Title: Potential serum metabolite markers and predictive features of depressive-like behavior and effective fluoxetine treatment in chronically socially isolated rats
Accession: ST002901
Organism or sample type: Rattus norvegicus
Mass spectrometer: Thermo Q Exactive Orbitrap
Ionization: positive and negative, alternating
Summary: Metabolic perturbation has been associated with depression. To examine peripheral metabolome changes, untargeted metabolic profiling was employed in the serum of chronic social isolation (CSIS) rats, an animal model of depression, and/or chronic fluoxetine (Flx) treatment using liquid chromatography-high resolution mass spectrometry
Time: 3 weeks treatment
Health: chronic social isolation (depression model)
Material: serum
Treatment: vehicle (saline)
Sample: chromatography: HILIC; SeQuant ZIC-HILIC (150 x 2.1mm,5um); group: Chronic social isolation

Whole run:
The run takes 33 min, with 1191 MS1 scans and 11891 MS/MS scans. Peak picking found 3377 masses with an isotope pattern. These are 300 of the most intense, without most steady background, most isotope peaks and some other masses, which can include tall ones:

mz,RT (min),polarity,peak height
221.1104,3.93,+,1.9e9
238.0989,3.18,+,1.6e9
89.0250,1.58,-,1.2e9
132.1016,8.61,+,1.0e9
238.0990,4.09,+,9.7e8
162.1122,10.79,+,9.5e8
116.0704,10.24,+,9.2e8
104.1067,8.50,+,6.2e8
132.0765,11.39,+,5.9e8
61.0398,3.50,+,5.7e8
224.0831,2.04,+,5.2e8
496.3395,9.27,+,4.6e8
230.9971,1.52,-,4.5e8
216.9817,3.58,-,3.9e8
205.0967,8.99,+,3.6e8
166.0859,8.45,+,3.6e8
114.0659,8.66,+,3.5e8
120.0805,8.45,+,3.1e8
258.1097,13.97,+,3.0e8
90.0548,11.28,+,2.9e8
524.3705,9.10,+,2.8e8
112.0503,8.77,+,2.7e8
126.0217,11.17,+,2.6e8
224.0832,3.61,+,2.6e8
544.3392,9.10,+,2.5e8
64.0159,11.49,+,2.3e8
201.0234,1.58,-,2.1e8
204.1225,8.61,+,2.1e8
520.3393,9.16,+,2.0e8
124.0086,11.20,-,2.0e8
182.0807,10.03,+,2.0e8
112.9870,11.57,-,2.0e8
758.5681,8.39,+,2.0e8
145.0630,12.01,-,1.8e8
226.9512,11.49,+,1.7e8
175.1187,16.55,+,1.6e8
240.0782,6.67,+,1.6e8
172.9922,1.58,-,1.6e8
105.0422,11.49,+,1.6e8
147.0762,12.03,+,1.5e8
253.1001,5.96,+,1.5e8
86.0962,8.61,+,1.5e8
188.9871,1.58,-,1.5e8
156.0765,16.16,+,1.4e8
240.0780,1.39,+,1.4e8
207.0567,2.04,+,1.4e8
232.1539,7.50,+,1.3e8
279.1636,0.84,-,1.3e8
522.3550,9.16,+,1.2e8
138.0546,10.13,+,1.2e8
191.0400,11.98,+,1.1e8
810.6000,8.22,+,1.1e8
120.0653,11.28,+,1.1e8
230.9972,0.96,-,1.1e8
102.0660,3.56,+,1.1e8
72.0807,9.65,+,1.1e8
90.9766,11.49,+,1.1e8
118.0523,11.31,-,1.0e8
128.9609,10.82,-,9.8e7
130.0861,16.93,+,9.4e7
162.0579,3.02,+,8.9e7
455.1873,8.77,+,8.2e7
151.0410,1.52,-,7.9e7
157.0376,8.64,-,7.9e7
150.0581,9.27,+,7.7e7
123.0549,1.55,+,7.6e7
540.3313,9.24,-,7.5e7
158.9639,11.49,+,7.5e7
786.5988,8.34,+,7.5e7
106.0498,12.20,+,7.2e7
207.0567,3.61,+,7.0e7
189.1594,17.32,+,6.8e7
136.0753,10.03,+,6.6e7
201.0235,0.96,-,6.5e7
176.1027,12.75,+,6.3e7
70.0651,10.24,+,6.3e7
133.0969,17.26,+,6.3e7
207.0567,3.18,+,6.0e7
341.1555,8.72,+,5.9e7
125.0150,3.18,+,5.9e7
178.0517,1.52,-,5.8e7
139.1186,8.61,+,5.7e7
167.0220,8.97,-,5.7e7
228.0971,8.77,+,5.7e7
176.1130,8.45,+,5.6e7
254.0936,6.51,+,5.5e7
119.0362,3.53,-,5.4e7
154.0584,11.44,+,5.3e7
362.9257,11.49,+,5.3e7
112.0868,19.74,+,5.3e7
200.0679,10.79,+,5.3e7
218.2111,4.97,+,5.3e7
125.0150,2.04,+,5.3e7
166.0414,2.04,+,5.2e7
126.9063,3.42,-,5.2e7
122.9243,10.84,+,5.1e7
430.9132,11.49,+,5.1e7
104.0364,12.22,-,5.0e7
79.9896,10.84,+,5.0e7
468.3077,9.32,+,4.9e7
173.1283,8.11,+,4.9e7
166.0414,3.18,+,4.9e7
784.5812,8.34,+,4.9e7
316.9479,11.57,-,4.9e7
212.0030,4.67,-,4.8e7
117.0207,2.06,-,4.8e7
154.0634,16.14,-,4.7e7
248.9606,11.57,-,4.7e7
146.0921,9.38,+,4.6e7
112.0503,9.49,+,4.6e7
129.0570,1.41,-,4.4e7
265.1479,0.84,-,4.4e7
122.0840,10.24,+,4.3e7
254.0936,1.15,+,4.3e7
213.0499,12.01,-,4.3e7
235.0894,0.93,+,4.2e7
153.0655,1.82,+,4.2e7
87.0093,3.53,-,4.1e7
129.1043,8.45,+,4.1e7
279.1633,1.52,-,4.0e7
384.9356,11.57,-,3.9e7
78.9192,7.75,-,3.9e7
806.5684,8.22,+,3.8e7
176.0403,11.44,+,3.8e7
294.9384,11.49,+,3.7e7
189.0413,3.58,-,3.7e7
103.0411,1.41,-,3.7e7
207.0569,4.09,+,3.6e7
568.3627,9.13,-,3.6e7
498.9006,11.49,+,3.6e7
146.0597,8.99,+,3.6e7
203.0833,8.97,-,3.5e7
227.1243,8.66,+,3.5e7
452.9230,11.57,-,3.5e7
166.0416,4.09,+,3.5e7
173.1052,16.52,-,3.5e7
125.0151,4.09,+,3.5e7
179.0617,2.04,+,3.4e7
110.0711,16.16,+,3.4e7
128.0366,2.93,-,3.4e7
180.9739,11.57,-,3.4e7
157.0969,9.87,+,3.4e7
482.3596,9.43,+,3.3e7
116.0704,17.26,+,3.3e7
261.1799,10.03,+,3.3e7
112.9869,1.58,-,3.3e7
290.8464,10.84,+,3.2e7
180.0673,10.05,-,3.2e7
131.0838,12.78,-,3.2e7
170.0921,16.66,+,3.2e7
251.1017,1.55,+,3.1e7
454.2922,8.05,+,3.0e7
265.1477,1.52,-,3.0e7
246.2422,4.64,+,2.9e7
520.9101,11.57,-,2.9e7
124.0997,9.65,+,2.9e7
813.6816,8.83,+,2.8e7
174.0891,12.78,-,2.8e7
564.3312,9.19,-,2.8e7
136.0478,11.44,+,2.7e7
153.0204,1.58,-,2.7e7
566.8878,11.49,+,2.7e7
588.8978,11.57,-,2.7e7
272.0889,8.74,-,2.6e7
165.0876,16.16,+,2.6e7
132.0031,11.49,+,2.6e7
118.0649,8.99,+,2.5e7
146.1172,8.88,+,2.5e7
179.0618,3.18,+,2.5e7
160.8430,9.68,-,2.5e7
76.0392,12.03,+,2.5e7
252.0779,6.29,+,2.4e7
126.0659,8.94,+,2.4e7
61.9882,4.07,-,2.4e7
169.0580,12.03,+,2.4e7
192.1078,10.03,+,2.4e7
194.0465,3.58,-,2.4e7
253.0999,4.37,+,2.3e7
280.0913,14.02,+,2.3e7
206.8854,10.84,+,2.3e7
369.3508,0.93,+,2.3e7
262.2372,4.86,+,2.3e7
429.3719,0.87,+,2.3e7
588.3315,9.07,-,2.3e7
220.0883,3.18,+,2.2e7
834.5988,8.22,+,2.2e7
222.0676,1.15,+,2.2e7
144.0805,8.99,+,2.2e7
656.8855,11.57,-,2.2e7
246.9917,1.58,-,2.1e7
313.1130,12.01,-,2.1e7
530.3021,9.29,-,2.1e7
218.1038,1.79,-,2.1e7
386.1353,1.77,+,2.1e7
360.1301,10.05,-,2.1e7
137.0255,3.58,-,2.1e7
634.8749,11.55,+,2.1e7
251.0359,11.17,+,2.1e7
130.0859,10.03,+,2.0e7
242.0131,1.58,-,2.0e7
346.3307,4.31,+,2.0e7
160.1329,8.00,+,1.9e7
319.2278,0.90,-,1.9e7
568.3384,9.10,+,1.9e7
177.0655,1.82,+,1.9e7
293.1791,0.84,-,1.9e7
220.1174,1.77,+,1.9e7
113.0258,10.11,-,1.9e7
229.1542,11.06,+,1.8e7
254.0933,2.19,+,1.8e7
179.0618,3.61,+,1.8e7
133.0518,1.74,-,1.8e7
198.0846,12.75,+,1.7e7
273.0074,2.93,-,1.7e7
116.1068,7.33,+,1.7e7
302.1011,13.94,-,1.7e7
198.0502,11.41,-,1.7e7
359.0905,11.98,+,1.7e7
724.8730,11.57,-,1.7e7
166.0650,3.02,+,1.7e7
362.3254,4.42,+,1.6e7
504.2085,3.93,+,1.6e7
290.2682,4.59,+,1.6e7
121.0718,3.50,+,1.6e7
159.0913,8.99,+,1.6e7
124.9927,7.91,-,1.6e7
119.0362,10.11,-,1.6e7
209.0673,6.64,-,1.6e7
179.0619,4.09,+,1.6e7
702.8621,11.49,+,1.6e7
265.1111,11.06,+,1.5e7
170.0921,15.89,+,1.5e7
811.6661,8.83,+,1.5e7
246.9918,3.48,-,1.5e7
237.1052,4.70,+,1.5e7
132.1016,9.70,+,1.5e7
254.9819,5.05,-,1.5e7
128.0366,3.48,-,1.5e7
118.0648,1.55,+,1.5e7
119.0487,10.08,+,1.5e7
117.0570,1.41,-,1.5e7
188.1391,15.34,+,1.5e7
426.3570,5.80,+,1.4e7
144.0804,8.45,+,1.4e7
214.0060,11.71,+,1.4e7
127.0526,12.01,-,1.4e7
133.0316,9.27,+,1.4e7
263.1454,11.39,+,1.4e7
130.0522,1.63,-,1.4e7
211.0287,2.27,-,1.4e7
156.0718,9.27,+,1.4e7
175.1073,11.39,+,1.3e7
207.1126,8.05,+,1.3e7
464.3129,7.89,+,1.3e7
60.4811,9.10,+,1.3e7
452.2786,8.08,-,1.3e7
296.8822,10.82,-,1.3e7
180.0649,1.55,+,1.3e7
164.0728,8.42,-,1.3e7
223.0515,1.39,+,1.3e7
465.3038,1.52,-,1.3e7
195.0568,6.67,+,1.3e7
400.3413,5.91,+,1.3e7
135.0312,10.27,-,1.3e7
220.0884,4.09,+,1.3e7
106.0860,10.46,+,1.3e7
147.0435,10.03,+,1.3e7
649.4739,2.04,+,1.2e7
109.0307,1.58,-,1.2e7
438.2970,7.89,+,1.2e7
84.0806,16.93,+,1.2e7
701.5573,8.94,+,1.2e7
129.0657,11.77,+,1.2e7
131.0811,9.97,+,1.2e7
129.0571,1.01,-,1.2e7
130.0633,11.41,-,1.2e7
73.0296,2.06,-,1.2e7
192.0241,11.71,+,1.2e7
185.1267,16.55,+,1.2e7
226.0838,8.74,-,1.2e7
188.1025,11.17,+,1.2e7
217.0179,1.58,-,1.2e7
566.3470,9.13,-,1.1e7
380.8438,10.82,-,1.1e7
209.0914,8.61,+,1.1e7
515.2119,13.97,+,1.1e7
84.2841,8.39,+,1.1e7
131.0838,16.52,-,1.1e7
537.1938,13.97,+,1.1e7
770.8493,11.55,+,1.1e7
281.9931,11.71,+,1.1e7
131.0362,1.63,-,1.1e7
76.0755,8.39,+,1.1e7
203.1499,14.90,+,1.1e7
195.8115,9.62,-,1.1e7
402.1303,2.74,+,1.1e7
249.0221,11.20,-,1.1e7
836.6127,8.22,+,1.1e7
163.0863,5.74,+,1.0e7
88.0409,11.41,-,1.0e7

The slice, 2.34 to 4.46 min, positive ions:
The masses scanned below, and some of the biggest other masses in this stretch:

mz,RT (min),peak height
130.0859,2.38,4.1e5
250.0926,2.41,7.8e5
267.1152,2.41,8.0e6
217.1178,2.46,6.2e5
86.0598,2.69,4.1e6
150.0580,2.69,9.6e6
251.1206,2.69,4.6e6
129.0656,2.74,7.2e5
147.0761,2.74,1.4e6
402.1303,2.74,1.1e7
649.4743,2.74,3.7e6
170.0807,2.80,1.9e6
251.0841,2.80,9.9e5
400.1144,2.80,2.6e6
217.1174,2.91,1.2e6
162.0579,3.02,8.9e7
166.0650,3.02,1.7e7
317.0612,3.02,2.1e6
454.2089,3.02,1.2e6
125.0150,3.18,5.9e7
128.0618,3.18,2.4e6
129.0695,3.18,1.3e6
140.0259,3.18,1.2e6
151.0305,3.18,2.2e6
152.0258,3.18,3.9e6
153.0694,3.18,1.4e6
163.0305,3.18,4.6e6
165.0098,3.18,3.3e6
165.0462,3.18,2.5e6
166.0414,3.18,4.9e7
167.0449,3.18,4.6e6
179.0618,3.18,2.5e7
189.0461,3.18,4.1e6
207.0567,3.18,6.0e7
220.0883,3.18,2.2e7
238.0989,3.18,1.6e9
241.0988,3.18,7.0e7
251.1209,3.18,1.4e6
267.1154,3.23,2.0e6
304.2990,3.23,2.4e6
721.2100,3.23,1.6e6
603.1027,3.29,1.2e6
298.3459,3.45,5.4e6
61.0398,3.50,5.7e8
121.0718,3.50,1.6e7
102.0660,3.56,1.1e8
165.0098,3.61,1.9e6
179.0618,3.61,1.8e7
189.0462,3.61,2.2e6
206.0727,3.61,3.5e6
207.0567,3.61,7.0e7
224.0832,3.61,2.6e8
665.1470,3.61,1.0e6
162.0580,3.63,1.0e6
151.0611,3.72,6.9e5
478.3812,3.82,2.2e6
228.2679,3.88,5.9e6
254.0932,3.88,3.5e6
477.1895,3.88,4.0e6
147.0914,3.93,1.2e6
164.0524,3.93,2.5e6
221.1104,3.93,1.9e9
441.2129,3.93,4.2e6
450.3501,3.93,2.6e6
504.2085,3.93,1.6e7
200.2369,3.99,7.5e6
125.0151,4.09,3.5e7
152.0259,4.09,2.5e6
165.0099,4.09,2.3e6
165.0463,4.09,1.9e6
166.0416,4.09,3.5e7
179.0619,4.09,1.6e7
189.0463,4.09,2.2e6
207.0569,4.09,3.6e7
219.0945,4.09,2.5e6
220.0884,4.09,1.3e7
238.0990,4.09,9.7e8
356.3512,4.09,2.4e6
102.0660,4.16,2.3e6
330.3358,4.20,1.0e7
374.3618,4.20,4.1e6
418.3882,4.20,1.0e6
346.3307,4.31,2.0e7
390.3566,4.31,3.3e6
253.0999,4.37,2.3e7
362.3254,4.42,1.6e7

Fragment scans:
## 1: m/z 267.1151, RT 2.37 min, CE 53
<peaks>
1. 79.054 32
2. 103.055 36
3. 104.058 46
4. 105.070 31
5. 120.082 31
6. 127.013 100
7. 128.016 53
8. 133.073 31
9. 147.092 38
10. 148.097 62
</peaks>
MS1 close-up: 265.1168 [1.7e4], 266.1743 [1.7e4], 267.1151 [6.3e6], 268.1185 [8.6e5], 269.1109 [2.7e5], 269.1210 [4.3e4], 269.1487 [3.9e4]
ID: Formula: undetermined. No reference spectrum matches.

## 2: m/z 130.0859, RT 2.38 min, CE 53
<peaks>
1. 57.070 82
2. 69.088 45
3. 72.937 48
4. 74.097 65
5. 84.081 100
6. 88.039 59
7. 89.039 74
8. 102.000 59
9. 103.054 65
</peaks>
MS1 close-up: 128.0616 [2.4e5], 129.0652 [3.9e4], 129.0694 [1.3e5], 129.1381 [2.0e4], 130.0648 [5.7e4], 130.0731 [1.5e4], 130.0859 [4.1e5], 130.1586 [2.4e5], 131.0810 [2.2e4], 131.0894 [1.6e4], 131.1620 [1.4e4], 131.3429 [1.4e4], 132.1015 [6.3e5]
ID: The ion is C6H12NO2+.
Ranked candidates for C6H11NO2 [M+H]+: Pipecolic acid, O=C(O)C1CCCCN1 15% | none of these 85%
Fragment ions: 57.070 C4H9+ (loss of C2H3NO2) | 74.097 C4H12N+ (loss of C2O2) | 84.081 C5H10N+ (loss of CH2O2) | 88.039 C3H6NO2+ (loss of C3H6)

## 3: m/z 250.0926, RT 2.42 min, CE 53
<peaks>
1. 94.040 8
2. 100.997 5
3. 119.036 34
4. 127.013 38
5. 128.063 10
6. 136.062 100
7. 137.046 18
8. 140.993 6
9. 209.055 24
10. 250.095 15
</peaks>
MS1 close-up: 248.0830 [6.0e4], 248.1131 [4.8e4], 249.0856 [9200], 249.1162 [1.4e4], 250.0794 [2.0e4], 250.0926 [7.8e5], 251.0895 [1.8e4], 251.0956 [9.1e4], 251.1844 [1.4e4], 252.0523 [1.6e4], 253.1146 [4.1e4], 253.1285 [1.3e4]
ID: C10H12N5O3+; most likely C10H11N5O3 as [M+H]+. No structure assigned. Likely class: Imidazopyrimidines.
Ranked candidates for C10H11N5O3 [M+H]+: Nc1ncnc2c1ncn2C1C=C(O)C(CO)O1 (in silico) 13% | Nc1ncnc2c1ncn2C1OC(CO)C=C1O 11% | Nc1ncnc2c1ncn2C1OC(CO)C2OC21 7% | none of these 69%
Fragment ions: 94.040 C4H4N3+ | 119.036 C5H3N4+ | 136.062 C5H6N5+ | 137.046 C5H5N4O+ | 209.055 C7H7N5O3+• | 250.095 C10H12N5O3+ (precursor)

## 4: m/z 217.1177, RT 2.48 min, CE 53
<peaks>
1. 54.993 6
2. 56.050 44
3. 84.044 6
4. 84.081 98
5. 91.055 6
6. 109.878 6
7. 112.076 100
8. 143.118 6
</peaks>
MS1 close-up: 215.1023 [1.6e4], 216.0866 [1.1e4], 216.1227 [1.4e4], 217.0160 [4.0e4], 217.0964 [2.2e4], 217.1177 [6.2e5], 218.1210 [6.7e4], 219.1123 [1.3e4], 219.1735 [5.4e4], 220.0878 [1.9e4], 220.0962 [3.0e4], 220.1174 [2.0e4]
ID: C9H17N2O4+; most likely C9H16N2O4 as [M+H]+. No structure assigned.
Ranked candidates for C9H16N2O4 [M+H]+: 2-acetamido-6-formamidohexanoic acid, CC(=O)NC(CCCCNC=O)C(=O)O (in silico) 15% | 2,5-Bis(acetylamino)pentanoic acid, CC(=O)NCCCC(NC(C)=O)C(=O)O 3% | 6-acetamido-2-formamidohexanoic acid, CC(=O)NCCCCC(NC=O)C(=O)O 3% | none of these 79%
Fragment ions: 56.050 C3H6N+ | 84.044 C4H6NO+ | 84.081 C5H10N+ | 91.055 C7H7+ | 112.076 C6H10NO+ | 143.118 C7H15N2O+ (loss of C2H2O3)

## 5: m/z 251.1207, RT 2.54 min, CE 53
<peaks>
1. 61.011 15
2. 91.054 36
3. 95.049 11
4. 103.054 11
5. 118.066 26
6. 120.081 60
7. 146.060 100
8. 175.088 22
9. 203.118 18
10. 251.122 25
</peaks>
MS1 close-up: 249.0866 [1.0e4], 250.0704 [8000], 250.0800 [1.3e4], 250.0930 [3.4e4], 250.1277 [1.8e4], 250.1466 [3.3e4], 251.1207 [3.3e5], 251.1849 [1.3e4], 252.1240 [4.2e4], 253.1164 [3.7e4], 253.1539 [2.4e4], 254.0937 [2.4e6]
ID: The ion is C13H19N2OS+.
Fragment ions: 61.011 C2H5S+ | 91.054 C7H7+ | 95.049 C6H7O+ | 103.054 C8H7+ | 118.066 C8H8N+ | 120.081 C8H10N+ | 146.060 C9H8NO+ | 175.088 C10H11N2O+ (loss of C3H8S) | 203.118 C12H15N2O+ (loss of CH4S) | 251.122 C13H19N2OS+ (precursor)

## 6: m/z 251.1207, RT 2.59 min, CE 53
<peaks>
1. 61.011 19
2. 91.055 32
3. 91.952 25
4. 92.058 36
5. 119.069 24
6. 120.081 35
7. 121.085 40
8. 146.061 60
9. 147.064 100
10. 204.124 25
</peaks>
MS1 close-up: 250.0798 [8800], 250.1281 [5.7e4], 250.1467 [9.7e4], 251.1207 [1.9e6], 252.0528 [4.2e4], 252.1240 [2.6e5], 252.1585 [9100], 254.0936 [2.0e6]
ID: The ion is C13H19N2OS+. A better scan would help confirm this. Some main peaks are unassigned, so the spectrum may be mixed.

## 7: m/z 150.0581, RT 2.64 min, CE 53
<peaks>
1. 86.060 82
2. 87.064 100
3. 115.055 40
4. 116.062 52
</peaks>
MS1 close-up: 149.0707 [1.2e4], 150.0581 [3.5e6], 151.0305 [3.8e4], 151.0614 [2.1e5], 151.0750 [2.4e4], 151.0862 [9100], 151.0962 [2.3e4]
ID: C5H12NO2S+; most likely C5H11NO2S as [M+H]+. No structure assigned. Some main peaks are unassigned, so the spectrum may be mixed.

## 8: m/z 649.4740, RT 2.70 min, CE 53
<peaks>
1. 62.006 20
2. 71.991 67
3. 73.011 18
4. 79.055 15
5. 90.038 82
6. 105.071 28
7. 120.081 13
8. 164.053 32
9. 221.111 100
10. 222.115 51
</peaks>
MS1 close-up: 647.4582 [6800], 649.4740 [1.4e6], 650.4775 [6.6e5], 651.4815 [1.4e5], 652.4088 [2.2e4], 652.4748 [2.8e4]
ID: Formula: undetermined. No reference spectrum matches.

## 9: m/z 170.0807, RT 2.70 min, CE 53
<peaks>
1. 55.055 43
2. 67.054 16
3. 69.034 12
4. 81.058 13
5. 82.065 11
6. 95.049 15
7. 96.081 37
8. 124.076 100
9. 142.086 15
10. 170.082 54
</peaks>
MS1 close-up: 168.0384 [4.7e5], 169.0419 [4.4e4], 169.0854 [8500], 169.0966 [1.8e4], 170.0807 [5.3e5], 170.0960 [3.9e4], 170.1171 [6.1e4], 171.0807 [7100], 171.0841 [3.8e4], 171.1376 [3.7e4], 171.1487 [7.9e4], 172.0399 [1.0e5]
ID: The ion is C8H12NO3+.
Fragment ions: 55.055 C4H7+ | 67.054 C5H7+ | 69.034 C4H5O+ | 82.065 C5H8N+ (loss of C3H4O3) | 95.049 C6H7O+ (loss of C2H5NO2) | 96.081 C6H10N+ (loss of C2H2O3) | 124.076 C7H10NO+ (loss of CH2O2) | 142.086 C7H12NO2+ (loss of CO) | 170.082 C8H12NO3+ (precursor)

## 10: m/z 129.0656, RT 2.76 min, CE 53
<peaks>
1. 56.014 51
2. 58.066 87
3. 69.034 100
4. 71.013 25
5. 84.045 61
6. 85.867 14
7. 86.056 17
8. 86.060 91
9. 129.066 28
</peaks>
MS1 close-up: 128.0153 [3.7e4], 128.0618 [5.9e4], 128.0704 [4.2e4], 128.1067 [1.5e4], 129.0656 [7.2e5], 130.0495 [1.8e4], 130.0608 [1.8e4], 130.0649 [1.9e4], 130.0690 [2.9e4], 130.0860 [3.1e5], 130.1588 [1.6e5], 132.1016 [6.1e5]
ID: [M+H]+ of C5H8N2O2; best candidate, uncertain: 5,6-dihydro thymine, CC1CNC(=O)NC1=O.
Ranked candidates: 5,6-dihydro thymine, CC1CNC(=O)NC1=O as [M+H]+ 64% | beta-Ureidoisobutyric acid, CC(CNC(N)=O)C(=O)O as [M+H-H2O]+ 19% | none of these 17%
Fragment ions: 56.014 C2H2NO+ (loss of C3H7NO) | 58.066 C3H8N+ (loss of C2HNO2) | 69.034 C4H5O+ (loss of CH4N2O) | 71.013 C3H3O2+ (loss of C2H6N2) | 84.045 C4H6NO+ (loss of CH3NO) | 86.060 C4H8NO+ (loss of HNCO) | 129.066 C5H9N2O2+ (precursor)

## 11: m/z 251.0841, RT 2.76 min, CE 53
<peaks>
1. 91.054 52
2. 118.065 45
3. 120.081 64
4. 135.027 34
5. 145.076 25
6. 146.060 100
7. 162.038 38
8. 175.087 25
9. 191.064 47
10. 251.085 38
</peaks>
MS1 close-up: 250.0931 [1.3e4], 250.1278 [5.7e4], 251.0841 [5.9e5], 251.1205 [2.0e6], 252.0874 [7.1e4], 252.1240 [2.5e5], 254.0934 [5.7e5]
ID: Ion formula probably C12H15N2O2S+. The spectrum may be mixed.
Fragment ions: 91.054 C7H7+ | 118.065 C8H8N+ | 120.081 C8H10N+ | 135.027 C8H7S+ | 145.076 C9H9N2+ | 146.060 C9H8NO+ | 162.038 C9H8NS+ (loss of C3H7NO2) | 175.087 C10H11N2O+ (loss of C2H4OS) | 191.064 C10H11N2S+ (loss of C2H4O2) | 251.085 C12H15N2O2S+ (precursor)

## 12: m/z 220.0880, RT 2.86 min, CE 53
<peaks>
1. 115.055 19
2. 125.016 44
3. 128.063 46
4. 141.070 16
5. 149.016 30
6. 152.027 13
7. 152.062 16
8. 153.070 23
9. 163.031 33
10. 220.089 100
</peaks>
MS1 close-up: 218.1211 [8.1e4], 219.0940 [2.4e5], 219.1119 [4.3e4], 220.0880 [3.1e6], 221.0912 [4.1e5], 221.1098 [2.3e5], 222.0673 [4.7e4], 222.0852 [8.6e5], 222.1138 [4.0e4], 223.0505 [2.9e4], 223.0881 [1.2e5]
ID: The ion is C13H15ClN+. Likely class: Benzene and substituted derivatives.
Fragment ions: 115.055 C9H7+ | 125.016 C7H6Cl+ (loss of C6H9N) | 128.063 C10H8+• | 141.070 C11H9+ (loss of C2H6ClN) | 149.016 C9H6Cl+ (loss of C4H9N) | 152.027 C8H7ClN+ (loss of C5H8) | 163.031 C10H8Cl+ (loss of C3H7N) | 220.089 C13H15ClN+ (precursor)

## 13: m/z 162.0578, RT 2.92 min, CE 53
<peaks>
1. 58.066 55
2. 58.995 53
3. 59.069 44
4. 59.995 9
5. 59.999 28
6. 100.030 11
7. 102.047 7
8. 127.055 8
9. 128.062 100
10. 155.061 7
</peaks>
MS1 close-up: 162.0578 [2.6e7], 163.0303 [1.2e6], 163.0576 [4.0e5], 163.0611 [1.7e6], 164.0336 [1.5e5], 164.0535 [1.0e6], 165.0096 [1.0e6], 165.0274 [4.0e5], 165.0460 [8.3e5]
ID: C6H12NO2S+; most likely C6H11NO2S as [M+H]+. No structure assigned. Some main peaks are unassigned, so the spectrum may be mixed.

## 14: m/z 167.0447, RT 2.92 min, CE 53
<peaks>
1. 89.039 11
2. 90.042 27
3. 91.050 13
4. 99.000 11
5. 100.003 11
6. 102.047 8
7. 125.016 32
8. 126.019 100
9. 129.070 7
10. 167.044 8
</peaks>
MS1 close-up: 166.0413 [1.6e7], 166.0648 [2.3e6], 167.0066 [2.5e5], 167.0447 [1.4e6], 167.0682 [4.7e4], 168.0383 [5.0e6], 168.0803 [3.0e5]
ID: The ion is C9H9ClN+. The selected precursor is its M+1 isotope peak.

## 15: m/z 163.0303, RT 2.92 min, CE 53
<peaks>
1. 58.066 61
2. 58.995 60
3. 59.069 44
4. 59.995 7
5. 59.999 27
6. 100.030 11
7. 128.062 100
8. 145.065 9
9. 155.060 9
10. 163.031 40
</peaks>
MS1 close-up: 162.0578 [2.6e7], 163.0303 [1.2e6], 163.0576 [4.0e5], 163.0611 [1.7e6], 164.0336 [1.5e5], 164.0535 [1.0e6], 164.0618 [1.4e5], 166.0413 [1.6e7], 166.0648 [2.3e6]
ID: Ion formula probably C10H8Cl+. Possibly formed in the source. The spectrum may be mixed.

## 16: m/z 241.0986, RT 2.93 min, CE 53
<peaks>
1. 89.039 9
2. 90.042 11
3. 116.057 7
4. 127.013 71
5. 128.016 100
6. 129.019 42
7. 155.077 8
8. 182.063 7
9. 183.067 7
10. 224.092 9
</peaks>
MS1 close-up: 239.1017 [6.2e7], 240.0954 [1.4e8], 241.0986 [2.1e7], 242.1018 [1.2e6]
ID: Likely iron adduct ion: FeC10H21N2O+. A better scan would help confirm this.

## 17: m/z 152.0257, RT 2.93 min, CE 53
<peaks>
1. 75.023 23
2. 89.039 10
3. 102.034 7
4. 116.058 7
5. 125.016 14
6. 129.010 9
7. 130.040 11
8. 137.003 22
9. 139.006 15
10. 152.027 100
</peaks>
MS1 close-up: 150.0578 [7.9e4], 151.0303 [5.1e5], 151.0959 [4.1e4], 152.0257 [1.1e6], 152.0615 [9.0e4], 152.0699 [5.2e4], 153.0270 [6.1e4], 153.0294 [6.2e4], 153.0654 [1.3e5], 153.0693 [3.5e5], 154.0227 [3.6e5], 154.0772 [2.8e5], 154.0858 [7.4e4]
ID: Neutral losses: HCN to 125.016. Formula: undetermined. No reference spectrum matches.

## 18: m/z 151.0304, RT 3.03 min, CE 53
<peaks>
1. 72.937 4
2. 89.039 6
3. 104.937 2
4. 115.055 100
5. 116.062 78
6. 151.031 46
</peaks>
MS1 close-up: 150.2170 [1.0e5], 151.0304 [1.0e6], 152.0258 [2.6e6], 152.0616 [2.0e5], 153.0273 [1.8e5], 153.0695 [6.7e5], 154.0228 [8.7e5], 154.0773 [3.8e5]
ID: The ion is C9H8Cl+.
Fragment ions: 89.039 C7H5+ (loss of C2H3Cl) | 115.055 C9H7+ (loss of HCl) | 116.062 C9H8+• | 151.031 C9H8Cl+ (precursor)

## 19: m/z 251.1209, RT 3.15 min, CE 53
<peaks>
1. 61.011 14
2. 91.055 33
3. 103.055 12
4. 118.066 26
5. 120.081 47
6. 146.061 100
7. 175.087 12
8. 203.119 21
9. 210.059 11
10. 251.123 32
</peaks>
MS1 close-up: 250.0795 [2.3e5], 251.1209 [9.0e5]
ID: The ion is C13H19N2OS+.
Fragment ions: 61.011 C2H5S+ | 91.055 C7H7+ | 103.055 C8H7+ | 118.066 C8H8N+ | 120.081 C8H10N+ | 146.061 C9H8NO+ | 175.087 C10H11N2O+ (loss of C3H8S) | 203.119 C12H15N2O+ (loss of CH4S) | 251.123 C13H19N2OS+ (precursor)

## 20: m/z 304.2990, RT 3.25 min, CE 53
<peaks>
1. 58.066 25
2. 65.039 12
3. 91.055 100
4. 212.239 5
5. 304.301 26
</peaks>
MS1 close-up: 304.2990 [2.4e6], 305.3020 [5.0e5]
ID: [M]+ of C21H38N: Benzododecinium, CCCCCCCCCCCC[N+](C)(C)Cc1ccccc1, or an isomer much like it.
Fragment ions: 58.066 C3H8N+ | 65.039 C5H5+ | 91.055 C7H7+ | 212.239 C14H30N+ (loss of C7H8) | 304.301 C21H38N+ (precursor)

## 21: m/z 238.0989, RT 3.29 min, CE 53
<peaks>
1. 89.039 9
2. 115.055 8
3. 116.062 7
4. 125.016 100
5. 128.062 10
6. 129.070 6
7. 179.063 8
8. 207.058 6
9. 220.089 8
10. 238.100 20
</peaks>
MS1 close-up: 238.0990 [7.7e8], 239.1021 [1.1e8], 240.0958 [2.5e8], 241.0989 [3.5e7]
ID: Ketamine, C13H16ClNO, [M+H]+, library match (level 2). SMILES CNC1(c2ccccc2Cl)CCCCC1=O. Class: Benzene and substituted derivatives.
Fragment ions: 89.039 C7H5+ | 115.055 C9H7+ | 125.016 C7H6Cl+ chlorobenzyl | 128.062 C10H8+• | 129.070 C10H9+ | 238.100 C13H17ClNO+ (precursor)

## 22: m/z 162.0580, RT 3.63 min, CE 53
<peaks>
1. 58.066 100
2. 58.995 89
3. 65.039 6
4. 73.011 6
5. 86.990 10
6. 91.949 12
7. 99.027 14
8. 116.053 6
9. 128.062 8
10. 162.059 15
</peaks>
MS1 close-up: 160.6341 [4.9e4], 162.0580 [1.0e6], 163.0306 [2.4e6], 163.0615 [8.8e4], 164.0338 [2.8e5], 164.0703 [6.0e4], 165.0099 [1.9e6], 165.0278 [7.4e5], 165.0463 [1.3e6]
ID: C6H12NO2S+; most likely C6H11NO2S as [M+H]+. No structure assigned. Likely class: Carboxylic acids and derivatives.
Ranked candidates for C6H11NO2S [M+H]+: CC1(C)NC(C(=O)O)CS1 29% | 2-ethyl-1,3-thiazolidine-4-carboxylic acid, CCC1NC(C(=O)O)CS1 24% | 6-methylthiomorpholine-3-carboxylic acid, CC1CNC(C(=O)O)CS1 4% | none of these 43%
Fragment ions: 58.066 C3H8N+ | 58.995 C2H3S+ | 65.039 C5H5+ | 73.011 C3H5S+ (loss of C3H7NO2) | 86.990 C3H3OS+ (loss of C3H9NO) | 99.027 C5H7S+ (loss of CH5NO2) | 116.053 C5H10NS+ (loss of CH2O2) | 162.059 C6H12NO2S+ (precursor)

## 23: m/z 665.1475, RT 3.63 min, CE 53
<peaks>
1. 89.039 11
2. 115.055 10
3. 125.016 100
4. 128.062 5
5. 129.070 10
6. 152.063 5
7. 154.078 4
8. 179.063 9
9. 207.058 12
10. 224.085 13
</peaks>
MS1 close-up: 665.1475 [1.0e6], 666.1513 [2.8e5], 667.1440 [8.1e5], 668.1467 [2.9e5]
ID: Formula: undetermined. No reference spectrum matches.

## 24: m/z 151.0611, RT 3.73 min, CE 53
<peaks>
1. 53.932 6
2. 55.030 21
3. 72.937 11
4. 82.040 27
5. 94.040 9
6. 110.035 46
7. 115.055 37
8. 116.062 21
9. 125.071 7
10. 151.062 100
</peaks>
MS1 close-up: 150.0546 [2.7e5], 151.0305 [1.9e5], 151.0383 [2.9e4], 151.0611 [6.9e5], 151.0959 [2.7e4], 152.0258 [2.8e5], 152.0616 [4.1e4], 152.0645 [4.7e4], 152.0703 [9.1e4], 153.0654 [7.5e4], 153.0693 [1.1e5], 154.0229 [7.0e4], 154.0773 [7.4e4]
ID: The ion is C6H7N4O+.
Fragment ions: 55.030 C2H3N2+ (loss of C4H4N2O) | 82.040 C3H4N3+ (loss of C3H3NO) | 94.040 C4H4N3+ (loss of C2H3NO) | 110.035 C4H4N3O+ (loss of C2H3N) | 151.062 C6H7N4O+ (precursor)

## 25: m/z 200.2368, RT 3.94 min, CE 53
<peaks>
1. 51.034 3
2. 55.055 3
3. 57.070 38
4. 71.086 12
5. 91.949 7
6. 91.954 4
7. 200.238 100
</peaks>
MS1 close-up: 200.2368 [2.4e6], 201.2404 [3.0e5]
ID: The ion is C13H30N+.
Fragment ions: 55.055 C4H7+ | 57.070 C4H9+ | 71.086 C5H11+ | 200.238 C13H30N+ (precursor)

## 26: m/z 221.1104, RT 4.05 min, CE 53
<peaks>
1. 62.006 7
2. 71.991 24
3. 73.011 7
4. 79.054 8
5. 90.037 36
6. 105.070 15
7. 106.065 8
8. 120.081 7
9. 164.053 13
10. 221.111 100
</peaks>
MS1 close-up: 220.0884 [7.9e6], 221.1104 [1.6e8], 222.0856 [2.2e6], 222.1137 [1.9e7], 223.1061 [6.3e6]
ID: Putatively Xylazine (C12H16N2S, [M+H]+): Cc1cccc(C)c1NC1=NCCCS1.
Fragment ions: 62.006 CH4NS+ | 71.991 C2H2NS+ | 73.011 C3H5S+ | 90.037 C3H8NS+ | 105.070 C8H9+ from *c1c(C)cccc1C | 106.065 C7H8N+ | 120.081 C8H10N+ from *Nc1c(C)cccc1C | 164.053 C9H10NS+ (loss of C3H7N) | 221.111 C12H17N2S+ (precursor)

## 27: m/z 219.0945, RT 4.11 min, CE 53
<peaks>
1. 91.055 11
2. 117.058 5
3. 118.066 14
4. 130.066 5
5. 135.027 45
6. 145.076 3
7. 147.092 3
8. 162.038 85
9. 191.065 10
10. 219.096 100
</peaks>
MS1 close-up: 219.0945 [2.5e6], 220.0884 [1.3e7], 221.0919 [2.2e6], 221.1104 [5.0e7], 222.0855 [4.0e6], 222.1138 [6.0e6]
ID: C12H15N2S+; most likely C12H14N2S as [M+H]+. No structure assigned.
Fragment ions: 91.055 C7H7+ | 118.066 C8H8N+ | 130.066 C9H8N+ (loss of C3H7NS) | 135.027 C8H7S+ (loss of C4H8N2) | 162.038 C9H8NS+ (loss of C3H7N) | 191.065 C10H11N2S+ (loss of C2H4) | 219.096 C12H15N2S+ (precursor)

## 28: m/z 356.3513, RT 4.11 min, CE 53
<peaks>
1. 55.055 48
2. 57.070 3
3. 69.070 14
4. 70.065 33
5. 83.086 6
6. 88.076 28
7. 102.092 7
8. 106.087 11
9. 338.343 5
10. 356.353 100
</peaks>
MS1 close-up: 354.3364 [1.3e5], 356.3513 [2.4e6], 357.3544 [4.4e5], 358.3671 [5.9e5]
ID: Likely n-oleyldiethanolamine, CCCCCCCCC=CCCCCCCCCN(CCO)CCO or a close isomer (C22H45NO2, [M+H]+).
Fragment ions: 55.055 C4H7+ | 57.070 C4H9+ | 69.070 C5H9+ | 70.065 C4H8N+ | 83.086 C6H11+ | 88.076 C4H10NO+ | 102.092 C5H12NO+ | 106.087 C4H12NO2+ | 338.343 C22H44NO+ (loss of H2O) | 356.353 C22H46NO2+ (precursor)

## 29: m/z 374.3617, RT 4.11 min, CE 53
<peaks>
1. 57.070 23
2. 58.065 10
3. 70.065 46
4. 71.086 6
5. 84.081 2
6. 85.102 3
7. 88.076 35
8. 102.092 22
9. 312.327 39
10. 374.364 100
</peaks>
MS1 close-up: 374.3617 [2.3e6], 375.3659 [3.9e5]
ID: The ion is C22H48NO3+.
Fragment ions: 57.070 C4H9+ | 58.065 C3H8N+ | 70.065 C4H8N+ | 71.086 C5H11+ | 84.081 C5H10N+ | 85.102 C6H13+ | 88.076 C4H10NO+ | 102.092 C5H12NO+ | 312.327 C20H42NO+ (loss of C2H6O2) | 374.364 C22H48NO3+ (precursor)

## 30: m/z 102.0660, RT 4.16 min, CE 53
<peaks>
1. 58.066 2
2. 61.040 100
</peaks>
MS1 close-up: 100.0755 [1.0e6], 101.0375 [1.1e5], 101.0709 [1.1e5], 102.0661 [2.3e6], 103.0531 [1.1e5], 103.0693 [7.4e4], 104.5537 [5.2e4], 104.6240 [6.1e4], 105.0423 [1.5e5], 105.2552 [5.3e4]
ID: The ion is C3H8N3O+.

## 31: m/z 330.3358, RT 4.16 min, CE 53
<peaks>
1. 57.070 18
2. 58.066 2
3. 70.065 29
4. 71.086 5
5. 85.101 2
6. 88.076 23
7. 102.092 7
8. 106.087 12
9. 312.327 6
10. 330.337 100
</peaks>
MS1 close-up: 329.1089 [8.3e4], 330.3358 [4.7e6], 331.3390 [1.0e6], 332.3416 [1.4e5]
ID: Level 3: related to the [M+H]+ ion of Lauryldiethanolamine, CCCCCCCCCCCCN(CCO)CCO, with +C4H8 (+56.0626 Da). (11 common, 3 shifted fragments) Ion C20H44NO2+, neutral C20H43NO2. Likely change: C4H8 more (longer chain).
Fragment ions: 57.070 C4H9+ | 58.066 C3H8N+ | 70.065 C4H8N+ | 71.086 C5H11+ | 85.101 C6H13+ | 88.076 C4H10NO+ | 102.092 C5H12NO+ | 106.087 C4H12NO2+ | 312.327 C20H42NO+ (loss of H2O) | 330.337 C20H44NO2+ (precursor)

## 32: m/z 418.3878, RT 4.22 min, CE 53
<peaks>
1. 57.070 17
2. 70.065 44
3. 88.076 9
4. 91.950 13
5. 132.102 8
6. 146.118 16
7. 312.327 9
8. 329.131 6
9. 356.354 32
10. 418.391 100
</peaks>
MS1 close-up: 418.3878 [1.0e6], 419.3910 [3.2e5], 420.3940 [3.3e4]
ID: Likely CCCCCCCCCCCCCCCCN(CCOCCO)CCOCCO or a close isomer (C24H51NO4, [M+H]+). Likely class: Organonitrogen compounds.
Fragment ions: 57.070 C4H9+ | 70.065 C4H8N+ | 88.076 C4H10NO+ | 132.102 C6H14NO2+ | 146.118 C7H16NO2+ | 312.327 C20H42NO+ | 356.354 C22H46NO2+ (loss of C2H6O2) | 418.391 C24H52NO4+ (precursor)

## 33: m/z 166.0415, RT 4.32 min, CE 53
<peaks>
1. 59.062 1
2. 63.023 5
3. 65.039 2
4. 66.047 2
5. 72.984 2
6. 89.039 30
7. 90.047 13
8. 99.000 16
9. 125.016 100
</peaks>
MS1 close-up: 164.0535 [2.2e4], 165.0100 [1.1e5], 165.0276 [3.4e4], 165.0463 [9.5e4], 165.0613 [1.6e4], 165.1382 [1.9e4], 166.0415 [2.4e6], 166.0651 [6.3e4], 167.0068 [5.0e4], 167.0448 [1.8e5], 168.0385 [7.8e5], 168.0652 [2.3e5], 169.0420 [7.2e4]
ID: The ion is C9H9ClN+.
Fragment ions: 63.023 C5H3+ | 89.039 C7H5+ (loss of C2H4ClN) | 90.047 C7H6+• | 99.000 C5H4Cl+ (loss of C4H5N) | 125.016 C7H6Cl+ (loss of C2H3N)

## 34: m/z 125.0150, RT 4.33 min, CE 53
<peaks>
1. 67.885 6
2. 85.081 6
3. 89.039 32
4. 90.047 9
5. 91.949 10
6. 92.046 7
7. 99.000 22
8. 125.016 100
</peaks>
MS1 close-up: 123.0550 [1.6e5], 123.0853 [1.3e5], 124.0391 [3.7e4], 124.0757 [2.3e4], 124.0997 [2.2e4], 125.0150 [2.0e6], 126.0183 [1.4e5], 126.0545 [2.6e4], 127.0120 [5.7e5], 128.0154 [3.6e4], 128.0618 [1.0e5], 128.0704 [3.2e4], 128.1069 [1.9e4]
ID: Elutes with scan 33, which has this ion among its fragments, so it may be a piece broken off in the ion source. Without that clue: The ion is C7H6Cl+.
Fragment ions: 89.039 C7H5+ (loss of HCl) | 90.047 C7H6+• | 99.000 C5H4Cl+ (loss of C2H2) | 125.016 C7H6Cl+ (precursor)

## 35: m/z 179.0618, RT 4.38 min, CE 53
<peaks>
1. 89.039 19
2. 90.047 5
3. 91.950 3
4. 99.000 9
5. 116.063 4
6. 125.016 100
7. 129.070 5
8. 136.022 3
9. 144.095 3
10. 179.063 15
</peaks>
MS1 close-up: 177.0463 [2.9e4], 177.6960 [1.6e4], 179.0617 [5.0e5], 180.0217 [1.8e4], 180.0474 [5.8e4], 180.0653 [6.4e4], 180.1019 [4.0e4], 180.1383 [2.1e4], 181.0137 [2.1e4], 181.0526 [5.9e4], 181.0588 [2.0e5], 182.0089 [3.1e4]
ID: The ion is C11H12Cl+. Likely class: Benzene and substituted derivatives. Possibly formed in the source.
Fragment ions: 89.039 C7H5+ (loss of C4H7Cl) | 99.000 C5H4Cl+ (loss of C6H8) | 125.016 C7H6Cl+ (loss of C4H6) | 129.070 C10H9+ (loss of CH3Cl) | 179.063 C11H12Cl+ (precursor)

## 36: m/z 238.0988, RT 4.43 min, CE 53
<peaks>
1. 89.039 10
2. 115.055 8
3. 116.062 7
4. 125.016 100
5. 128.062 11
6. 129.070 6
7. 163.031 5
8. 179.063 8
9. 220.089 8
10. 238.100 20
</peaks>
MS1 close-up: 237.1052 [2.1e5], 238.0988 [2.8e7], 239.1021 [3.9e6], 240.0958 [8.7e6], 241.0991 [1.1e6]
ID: Neutral formula C13H16ClNO ([M+H]+); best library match Ketamine, SMILES CNC1(c2ccccc2Cl)CCCCC1=O. Class: Benzenoids / Benzene and substituted derivatives.
Fragment ions: 89.039 C7H5+ | 115.055 C9H7+ | 125.016 C7H6Cl+ chlorobenzyl | 128.062 C10H8+• | 129.070 C10H9+ | 163.031 C10H8Cl+ (loss of C3H9NO) | 238.100 C13H17ClNO+ (precursor)

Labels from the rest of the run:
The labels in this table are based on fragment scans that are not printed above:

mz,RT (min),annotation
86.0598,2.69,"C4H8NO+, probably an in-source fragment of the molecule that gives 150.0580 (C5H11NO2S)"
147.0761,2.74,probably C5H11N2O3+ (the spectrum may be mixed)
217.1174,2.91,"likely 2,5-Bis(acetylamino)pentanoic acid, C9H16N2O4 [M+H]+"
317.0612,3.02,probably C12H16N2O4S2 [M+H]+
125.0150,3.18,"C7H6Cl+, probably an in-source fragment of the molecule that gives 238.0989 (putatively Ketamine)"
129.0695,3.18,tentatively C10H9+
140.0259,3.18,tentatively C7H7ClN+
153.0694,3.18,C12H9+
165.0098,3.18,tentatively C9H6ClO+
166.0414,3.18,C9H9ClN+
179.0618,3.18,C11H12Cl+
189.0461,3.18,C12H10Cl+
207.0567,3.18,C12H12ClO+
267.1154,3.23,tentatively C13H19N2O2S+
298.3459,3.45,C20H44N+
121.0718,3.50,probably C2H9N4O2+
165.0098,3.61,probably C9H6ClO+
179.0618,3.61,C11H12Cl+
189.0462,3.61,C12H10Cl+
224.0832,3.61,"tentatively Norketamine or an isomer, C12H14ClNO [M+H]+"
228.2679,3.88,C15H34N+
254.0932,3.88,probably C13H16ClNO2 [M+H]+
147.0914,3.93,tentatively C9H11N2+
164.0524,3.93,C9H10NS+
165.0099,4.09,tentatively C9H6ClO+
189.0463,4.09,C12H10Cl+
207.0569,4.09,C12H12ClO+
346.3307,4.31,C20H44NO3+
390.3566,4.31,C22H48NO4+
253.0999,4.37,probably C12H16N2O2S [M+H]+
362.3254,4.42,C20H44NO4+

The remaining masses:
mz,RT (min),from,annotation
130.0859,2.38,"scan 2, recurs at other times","C6H12NO2+ (perhaps background, or a peak's tail)"
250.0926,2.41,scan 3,probably C10H11N5O3 [M+H]+
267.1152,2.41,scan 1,unknown
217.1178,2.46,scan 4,probably C9H16N2O4 [M+H]+
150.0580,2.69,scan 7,probably C5H11NO2S [M+H]+ (the spectrum may be mixed)
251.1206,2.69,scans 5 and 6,C13H19N2OS+
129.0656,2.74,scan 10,"tentatively 5,6-dihydro thymine, C5H8N2O2 [M+H]+"
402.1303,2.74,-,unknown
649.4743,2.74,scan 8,unknown
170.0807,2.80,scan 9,C8H12NO3+
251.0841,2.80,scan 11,tentatively C12H15N2O2S+ (the spectrum may be mixed)
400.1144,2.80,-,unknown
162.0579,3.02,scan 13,probably C6H11NO2S [M+H]+ (the spectrum may be mixed)
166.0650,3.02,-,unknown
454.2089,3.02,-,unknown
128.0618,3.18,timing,probably an in-source fragment of the molecule that gives 238.0989 (putatively Ketamine)
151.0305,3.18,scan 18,C9H8Cl+
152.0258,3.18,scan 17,unknown
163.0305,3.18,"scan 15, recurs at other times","tentatively C10H8Cl+ (the spectrum may be mixed) (perhaps background, or a peak's tail)"
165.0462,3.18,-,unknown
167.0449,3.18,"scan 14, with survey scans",probably an isotope peak of 166.0414
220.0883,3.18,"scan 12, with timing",probably [M+H-H2O]+ of the molecule that gives 238.0989 (putatively Ketamine)
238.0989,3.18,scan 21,"putatively Ketamine, C13H16ClNO [M+H]+"
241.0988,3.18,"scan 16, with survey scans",probably an isotope peak of 238.0989
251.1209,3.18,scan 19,C13H19N2OS+
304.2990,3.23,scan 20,"Benzododecinium or an isomer, C21H38N [M]+, usually a lab contaminant"
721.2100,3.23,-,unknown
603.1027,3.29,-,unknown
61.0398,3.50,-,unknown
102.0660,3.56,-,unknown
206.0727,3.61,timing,probably [M+H-H2O]+ of the molecule that gives 224.0832 (tentatively Norketamine or an isomer)
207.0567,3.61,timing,probably [M+H-NH3]+ of the molecule that gives 224.0832 (tentatively Norketamine or an isomer)
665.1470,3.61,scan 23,unknown
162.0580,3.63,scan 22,probably C6H11NO2S [M+H]+
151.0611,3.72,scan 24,C6H7N4O+
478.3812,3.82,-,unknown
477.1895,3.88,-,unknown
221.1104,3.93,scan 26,"putatively Xylazine, C12H16N2S [M+H]+"
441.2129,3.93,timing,probably [2M+H]+ of the molecule that gives 221.1104 (putatively Xylazine)
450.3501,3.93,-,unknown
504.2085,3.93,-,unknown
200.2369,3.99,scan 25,C13H30N+
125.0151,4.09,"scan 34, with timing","C7H6Cl+, probably an in-source fragment of the molecule that gives 238.0990 (putatively Ketamine)"
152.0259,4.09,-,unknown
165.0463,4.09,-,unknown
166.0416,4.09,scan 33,C9H9ClN+
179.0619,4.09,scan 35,C11H12Cl+
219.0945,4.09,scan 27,probably C12H14N2S [M+H]+
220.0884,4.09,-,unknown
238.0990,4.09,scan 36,"putatively Ketamine, C13H16ClNO [M+H]+"
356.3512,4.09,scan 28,"likely n-oleyldiethanolamine or an isomer, C22H45NO2 [M+H]+, usually a lab contaminant"
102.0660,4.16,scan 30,C3H8N3O+
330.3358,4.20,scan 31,probably C20H43NO2 [M+H]+
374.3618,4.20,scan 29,C22H48NO3+
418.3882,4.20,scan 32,"likely CCCCCCCCCCCCCCCCN(CCOCCO)CCOCCO or an isomer, C24H51NO4 [M+H]+, usually a lab contaminant"

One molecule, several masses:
- At 2.69 min, 2 masses probably come from one molecule, C5H11NO2S: 150.0580 [M+H]+ and 86.0598 fragment.
- At 3.18 min, 4 masses probably come from one molecule, putatively Ketamine (C13H16ClNO): 238.0989 [M+H]+, 220.0883 [M+H-H2O]+, 125.0150 fragment and 128.0618 fragment.
- At 3.61 min, 3 masses probably come from one molecule, tentatively Norketamine or an isomer (C12H14ClNO): 224.0832 [M+H]+, 206.0727 [M+H-H2O]+ and 207.0567 [M+H-NH3]+.
- At 3.93 min, 2 masses probably come from one molecule, putatively Xylazine (C12H16N2S): 221.1104 [M+H]+ and 441.2129 [2M+H]+.
- At 4.09 min, 2 masses probably come from one molecule, putatively Ketamine (C13H16ClNO): 238.0990 [M+H]+ and 125.0151 fragment.